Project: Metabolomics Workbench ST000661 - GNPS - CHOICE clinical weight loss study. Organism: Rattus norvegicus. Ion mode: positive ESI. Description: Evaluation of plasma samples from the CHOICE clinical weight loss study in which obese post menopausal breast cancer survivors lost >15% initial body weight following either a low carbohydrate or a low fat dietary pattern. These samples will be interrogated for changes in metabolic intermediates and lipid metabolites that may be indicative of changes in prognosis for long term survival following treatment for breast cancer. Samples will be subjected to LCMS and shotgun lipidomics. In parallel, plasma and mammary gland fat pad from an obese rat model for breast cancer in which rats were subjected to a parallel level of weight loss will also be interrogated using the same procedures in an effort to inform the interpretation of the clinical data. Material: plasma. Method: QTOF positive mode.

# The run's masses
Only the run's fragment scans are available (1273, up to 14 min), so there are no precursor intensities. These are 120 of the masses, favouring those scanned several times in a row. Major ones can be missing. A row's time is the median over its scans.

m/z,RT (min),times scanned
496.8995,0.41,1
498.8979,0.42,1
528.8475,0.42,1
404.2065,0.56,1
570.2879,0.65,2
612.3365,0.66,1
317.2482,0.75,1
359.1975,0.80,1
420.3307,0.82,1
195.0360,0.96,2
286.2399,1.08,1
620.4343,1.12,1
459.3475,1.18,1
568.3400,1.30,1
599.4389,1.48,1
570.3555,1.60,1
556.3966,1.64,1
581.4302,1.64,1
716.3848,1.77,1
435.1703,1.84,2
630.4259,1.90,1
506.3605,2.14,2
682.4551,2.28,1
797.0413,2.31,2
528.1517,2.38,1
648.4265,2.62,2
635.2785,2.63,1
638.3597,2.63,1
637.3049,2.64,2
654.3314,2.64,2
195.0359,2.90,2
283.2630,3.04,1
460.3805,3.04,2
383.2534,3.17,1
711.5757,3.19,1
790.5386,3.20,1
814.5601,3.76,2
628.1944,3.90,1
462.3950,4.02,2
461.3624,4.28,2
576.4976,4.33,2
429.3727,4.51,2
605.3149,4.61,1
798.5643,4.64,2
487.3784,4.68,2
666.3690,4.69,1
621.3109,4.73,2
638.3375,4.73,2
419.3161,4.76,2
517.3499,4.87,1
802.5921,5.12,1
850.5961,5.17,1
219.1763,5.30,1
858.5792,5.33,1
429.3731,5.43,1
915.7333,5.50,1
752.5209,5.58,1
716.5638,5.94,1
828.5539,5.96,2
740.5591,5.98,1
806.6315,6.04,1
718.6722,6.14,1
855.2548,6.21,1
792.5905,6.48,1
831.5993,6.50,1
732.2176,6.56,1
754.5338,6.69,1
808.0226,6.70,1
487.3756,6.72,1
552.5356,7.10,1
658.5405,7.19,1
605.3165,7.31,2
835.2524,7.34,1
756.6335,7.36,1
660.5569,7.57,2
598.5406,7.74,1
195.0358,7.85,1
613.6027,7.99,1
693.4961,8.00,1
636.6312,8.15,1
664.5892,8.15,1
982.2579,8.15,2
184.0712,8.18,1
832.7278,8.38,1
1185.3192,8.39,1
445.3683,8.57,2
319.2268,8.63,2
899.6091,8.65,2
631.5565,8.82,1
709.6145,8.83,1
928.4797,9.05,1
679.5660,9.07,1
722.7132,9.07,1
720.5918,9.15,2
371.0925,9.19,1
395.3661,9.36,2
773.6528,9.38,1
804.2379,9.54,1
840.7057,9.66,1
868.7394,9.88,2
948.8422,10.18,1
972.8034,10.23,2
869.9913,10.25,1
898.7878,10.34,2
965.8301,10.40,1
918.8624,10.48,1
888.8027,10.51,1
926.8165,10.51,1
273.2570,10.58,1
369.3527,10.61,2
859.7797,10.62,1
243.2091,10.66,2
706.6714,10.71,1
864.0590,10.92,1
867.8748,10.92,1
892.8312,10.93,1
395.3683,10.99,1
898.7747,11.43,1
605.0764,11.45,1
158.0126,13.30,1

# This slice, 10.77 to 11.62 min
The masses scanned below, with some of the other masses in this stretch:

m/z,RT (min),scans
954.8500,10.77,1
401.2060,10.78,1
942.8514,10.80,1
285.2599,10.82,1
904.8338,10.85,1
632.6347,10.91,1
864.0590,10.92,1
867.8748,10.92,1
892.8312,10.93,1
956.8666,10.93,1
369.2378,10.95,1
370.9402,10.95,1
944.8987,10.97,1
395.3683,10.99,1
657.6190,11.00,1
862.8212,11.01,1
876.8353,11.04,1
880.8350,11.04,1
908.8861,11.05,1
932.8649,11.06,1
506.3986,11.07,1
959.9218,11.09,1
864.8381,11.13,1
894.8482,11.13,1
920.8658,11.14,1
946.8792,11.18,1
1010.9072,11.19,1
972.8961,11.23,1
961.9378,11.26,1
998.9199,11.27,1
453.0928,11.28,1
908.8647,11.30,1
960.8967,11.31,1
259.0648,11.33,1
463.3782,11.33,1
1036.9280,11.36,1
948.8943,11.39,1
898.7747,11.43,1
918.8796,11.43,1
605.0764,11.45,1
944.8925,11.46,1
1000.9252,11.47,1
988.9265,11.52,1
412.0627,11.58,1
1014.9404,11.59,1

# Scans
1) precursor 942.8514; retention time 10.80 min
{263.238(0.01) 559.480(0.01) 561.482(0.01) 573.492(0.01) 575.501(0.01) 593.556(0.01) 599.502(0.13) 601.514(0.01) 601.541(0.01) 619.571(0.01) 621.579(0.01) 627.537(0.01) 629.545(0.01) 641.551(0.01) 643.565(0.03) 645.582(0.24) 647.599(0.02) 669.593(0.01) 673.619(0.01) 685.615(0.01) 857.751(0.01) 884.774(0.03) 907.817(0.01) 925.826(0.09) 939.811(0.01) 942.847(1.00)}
Lipid: TG 57:4 (C60H108O6, [M+NH4]+).
Annotated peaks: 599.502 C39H67O4+; 643.565 C42H75O4+; 645.582 C42H77O4+; 647.599 C42H79O4+; 884.774 C56H102NO6+ loss of C4H10; 925.826 C60H109O6+ loss of NH3; 942.847 C60H112NO6+ (precursor)

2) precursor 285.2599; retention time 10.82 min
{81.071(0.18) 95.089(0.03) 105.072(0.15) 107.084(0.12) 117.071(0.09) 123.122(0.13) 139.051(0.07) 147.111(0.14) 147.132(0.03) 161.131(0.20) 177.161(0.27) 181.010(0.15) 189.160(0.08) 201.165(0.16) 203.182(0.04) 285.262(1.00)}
Low-mass fragments fit 117.071 C9H9+, 81.071 C6H9+.

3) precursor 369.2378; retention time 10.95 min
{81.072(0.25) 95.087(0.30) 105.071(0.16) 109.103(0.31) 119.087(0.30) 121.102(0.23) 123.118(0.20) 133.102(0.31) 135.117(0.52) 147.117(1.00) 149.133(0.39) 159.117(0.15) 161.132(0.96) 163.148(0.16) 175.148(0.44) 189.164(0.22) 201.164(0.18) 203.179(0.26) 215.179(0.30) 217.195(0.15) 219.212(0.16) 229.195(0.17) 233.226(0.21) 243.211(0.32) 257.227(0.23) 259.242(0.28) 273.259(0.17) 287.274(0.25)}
Likely formula C22H34O3 ([M+Na]+, ion C22H34NaO3+). (p = 0.93). Class: Steroids and steroid derivatives.
Ranked candidates for C22H34O3 [M+Na]+: 3Beta-Hydroxy-23,24-Bisnorchol-5-Enic Acid, CC(C(=O)O)C1CCC2C3CC=C4CC(O)CCC4(C)C3CCC12C 0.11; Androstanolone propionate, CCC(=O)OC1CCC2C3CCC4CC(=O)CCC4(C)C3CCC12C 0.07; COC(=O)CC1CCC2C3CC=C4CC(O)CCC4(C)C3CCC12C 0.05; not listed 0.77
Annotated peaks: 121.102 C9H13+; 123.118 C9H15+; 133.102 C10H13+; 135.117 C10H15+; 147.117 C11H15+; 149.133 C11H17+; 159.117 C12H15+; 161.132 C12H17+; 163.148 C12H19+; 175.148 C13H19+ loss of C9H15NaO3; 189.164 C14H21+ loss of C8H13NaO3; 201.164 C15H21+ loss of C7H13NaO3; 203.179 C15H23+ loss of C7H11NaO3; 215.179 C16H23+ loss of C6H11NaO3; 217.195 C16H25+ loss of C6H9NaO3; 219.212 C16H27+ loss of C6H7NaO3; 229.195 C17H25+ loss of C5H9NaO3; 233.226 C17H29+ loss of C5H5NaO3; 243.211 C18H27+ loss of C4H7NaO3; 257.227 C19H29+ loss of C3H5NaO3; 259.242 C19H31+ loss of C3H3NaO3; 273.259 C20H33+ loss of C2HNaO3

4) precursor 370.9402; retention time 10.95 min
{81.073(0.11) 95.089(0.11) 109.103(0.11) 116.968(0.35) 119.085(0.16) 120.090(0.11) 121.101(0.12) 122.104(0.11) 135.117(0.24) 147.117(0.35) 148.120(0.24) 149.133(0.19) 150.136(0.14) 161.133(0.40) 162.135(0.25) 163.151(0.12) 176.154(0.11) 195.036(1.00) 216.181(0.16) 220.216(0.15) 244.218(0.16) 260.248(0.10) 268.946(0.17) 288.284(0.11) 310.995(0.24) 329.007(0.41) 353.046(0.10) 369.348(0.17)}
Low-mass fragments fit 161.133 C12H17+, 149.133 C11H17+, 147.117 C11H15+, 135.117 C10H15+, 121.101 C9H13+, 119.085 C9H11+.

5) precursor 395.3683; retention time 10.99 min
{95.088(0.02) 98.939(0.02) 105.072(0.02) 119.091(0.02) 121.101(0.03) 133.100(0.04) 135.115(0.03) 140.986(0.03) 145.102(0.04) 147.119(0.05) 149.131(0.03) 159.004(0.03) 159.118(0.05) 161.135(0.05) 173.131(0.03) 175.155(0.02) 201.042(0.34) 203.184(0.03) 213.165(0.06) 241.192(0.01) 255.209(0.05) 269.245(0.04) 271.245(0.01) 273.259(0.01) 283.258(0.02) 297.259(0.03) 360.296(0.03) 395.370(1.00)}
Low-mass fragments fit 159.118 C12H15+, 145.102 C11H13+, 121.101 C9H13+.

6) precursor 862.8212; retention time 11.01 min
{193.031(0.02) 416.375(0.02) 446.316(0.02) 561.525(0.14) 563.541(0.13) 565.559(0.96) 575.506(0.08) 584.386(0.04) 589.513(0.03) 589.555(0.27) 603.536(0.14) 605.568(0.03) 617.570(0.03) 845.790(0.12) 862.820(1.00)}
The ion is C55H108NO5+. This scan alone may not settle the call.

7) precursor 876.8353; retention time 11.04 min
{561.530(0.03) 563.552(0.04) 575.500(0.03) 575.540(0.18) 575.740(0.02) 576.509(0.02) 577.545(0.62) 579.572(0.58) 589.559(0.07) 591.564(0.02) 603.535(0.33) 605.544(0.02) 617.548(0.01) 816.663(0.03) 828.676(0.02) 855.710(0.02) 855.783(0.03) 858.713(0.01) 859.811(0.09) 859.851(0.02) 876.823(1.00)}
Ion formula probably C56H110NO5+. This scan alone may not settle the call. (p = 0.88).
Annotated peaks: 575.540 C38H71O3+; 579.572 C38H75O3+; 589.559 C39H73O3+; 859.811 C56H107O5+ loss of NH3

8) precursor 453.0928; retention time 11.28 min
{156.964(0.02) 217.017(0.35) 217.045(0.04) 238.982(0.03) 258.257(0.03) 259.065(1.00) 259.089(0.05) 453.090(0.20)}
Ranked ion formulas (unconfirmed): C14H21N4O11S+ 0.08.

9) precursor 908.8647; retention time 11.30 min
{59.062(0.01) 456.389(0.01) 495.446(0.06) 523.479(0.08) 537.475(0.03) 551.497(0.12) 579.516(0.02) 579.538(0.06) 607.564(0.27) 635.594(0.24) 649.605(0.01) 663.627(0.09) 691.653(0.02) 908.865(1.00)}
The ion is C57H114NO6+. This scan alone may not settle the call. (p = 0.98).
Annotated peaks: 495.446 C34H57NO+•; 579.538 C37H71O4+; 607.564 C39H75O4+; 663.627 C43H83O4+; 908.865 C57H114NO6+ (precursor)

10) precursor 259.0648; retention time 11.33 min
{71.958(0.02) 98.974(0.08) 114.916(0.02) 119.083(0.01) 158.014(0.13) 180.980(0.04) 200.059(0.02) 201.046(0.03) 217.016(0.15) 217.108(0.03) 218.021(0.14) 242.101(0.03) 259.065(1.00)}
Likely iron adduct ion: FeC13H17NO+. (p = 0.67)

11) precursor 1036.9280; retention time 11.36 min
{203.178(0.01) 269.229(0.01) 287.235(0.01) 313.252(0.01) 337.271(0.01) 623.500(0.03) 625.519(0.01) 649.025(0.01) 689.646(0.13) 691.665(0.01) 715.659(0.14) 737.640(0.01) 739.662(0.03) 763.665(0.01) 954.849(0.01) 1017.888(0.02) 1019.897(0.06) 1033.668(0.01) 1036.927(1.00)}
Likely formula C67H118O6 ([M+NH4]+, ion C67H122NO6+). (p = 0.97). Class: Glycerolipids.
Annotated peaks: 313.252 C22H33O+; 625.519 C41H69O4+; 689.646 C45H85O4+; 715.659 C47H87O4+; 739.662 C49H87O4+; 954.849 C61H112NO6+ loss of C6H10; 1019.897 C67H119O6+ loss of NH3; 1036.927 C67H122NO6+ (precursor)

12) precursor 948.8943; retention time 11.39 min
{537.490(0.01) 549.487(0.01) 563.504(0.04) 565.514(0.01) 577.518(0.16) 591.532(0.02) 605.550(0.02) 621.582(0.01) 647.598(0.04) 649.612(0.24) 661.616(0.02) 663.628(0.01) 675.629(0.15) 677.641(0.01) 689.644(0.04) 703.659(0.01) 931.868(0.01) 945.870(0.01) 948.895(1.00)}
triacylglycerol; TG 57:1; C60H114O6; [M+NH4]+. Sum composition; the individual chains are not resolved.
Annotated peaks: 549.487 C35H65O4+; 563.504 C36H67O4+; 577.518 C37H69O4+; 591.532 C38H71O4+; 605.550 C39H73O4+; 621.582 C40H77O4+; 647.598 C42H79O4+; 649.612 C42H81O4+; 661.616 C43H81O4+; 675.629 C44H83O4+; 689.644 C45H85O4+; 948.895 C60H118NO6+ (precursor)

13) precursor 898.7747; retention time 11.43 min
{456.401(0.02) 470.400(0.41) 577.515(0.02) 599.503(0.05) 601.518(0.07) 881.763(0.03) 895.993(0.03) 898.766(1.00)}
Ion formula probably C57H102NO6+. What was isolated is the M+2 isotope of that ion. (p = 0.67)

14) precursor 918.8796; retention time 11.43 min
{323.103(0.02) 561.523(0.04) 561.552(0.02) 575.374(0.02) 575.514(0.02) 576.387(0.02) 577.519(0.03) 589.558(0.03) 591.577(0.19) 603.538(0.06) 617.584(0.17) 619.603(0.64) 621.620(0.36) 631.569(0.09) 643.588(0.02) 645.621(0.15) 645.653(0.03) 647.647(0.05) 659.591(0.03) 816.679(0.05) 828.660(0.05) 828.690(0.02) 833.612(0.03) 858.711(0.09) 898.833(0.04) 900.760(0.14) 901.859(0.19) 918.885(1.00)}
Ion formula probably C59H116NO5+.
Annotated peaks: 561.523 C37H69O3+; 577.519 C37H69O4+; 589.558 C39H73O3+; 619.603 C41H79O3+; 621.620 C41H81O3+; 645.621 C43H81O3+; 645.653 C44H85O2+; 901.859 C59H113O5+ loss of NH3; 918.885 C59H116NO5+ (precursor)

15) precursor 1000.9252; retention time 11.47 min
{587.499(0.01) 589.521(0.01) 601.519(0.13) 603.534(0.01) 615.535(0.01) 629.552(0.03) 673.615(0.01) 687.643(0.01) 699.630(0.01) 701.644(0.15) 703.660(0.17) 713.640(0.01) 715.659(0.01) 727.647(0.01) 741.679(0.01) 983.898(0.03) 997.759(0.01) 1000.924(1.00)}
[M+NH4]+ of TG 61:3, C64H118O6 (rule-based lipid annotation).
Annotated peaks: 589.521 C38H69O4+; 601.519 C39H69O4+; 629.552 C41H73O4+; 673.615 C44H81O4+; 701.644 C46H85O4+; 703.660 C46H87O4+; 715.659 C47H87O4+; 983.898 C64H119O6+ loss of NH3; 1000.924 C64H122NO6+ (precursor)

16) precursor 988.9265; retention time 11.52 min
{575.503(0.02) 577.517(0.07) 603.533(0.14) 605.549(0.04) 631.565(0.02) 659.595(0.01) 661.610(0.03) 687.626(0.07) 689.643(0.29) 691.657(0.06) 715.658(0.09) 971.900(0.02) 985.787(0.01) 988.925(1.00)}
[M+NH4]+ of TG 60:2, C63H118O6 (rule-based lipid annotation).
Annotated peaks: 575.503 C37H67O4+; 577.517 C37H69O4+; 603.533 C39H71O4+; 605.549 C39H73O4+; 631.565 C41H75O4+; 687.626 C45H83O4+; 689.643 C45H85O4+; 715.658 C47H87O4+; 971.900 C63H119O6+ loss of NH3; 988.925 C63H122NO6+ (precursor)

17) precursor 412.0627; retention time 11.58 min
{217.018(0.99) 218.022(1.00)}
Ranked ion formulas (unconfirmed): C15H14N3O11+ 0.44.

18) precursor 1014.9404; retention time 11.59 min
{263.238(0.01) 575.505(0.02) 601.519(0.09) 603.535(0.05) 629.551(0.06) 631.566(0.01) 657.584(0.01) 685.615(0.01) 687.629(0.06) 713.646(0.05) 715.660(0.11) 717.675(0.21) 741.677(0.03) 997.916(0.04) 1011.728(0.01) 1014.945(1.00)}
[M+NH4]+ of TG 62:3, C65H120O6 (rule-based lipid annotation). Only the total of carbons and double bonds is known.
Annotated peaks: 575.505 C37H67O4+; 601.519 C39H69O4+; 603.535 C39H71O4+; 629.551 C41H73O4+; 631.566 C41H75O4+; 687.629 C45H83O4+; 713.646 C47H85O4+; 715.660 C47H87O4+; 717.675 C47H89O4+; 741.677 C49H89O4+; 997.916 C65H121O6+ loss of NH3; 1014.945 C65H124NO6+ (precursor)

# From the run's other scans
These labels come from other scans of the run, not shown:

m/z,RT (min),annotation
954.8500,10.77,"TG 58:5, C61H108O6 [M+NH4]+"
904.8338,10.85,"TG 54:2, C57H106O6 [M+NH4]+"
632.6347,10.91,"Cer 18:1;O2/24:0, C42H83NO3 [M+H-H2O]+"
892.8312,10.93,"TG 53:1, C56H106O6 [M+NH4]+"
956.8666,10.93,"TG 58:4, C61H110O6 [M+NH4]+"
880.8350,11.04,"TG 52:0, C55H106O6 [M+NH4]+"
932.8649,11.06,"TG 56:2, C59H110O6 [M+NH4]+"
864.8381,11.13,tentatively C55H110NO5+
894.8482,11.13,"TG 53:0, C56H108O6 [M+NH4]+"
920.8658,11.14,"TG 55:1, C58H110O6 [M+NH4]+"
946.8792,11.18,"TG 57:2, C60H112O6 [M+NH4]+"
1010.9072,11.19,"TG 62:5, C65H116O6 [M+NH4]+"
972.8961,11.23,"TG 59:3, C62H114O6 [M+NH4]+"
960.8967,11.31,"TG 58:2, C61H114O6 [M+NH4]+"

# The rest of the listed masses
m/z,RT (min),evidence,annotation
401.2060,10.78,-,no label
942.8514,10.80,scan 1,"TG 57:4, C60H108O6 [M+NH4]+"
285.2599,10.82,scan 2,no label
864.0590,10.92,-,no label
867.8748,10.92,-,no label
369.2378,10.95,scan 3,probably C22H34O3 [M+Na]+
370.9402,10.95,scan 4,no label
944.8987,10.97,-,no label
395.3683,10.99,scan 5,no label
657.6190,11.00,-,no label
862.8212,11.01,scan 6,probably C55H108NO5+
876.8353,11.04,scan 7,tentatively C56H110NO5+
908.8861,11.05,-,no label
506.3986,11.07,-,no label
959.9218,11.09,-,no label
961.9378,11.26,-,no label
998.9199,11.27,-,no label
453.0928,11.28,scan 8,no label
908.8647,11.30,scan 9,probably C57H114NO6+
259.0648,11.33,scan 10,probably an iron adduct ion
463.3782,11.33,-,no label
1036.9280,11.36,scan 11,probably C67H118O6 [M+NH4]+
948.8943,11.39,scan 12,"TG 57:1, C60H114O6 [M+NH4]+"
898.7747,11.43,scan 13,perhaps an isotope peak of C57H102NO6+
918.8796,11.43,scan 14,tentatively C59H116NO5+
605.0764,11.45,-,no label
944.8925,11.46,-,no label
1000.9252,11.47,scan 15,"TG 61:3, C64H118O6 [M+NH4]+"
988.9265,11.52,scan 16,"TG 60:2, C63H118O6 [M+NH4]+"
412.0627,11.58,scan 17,no label
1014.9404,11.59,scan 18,"TG 62:3, C65H120O6 [M+NH4]+"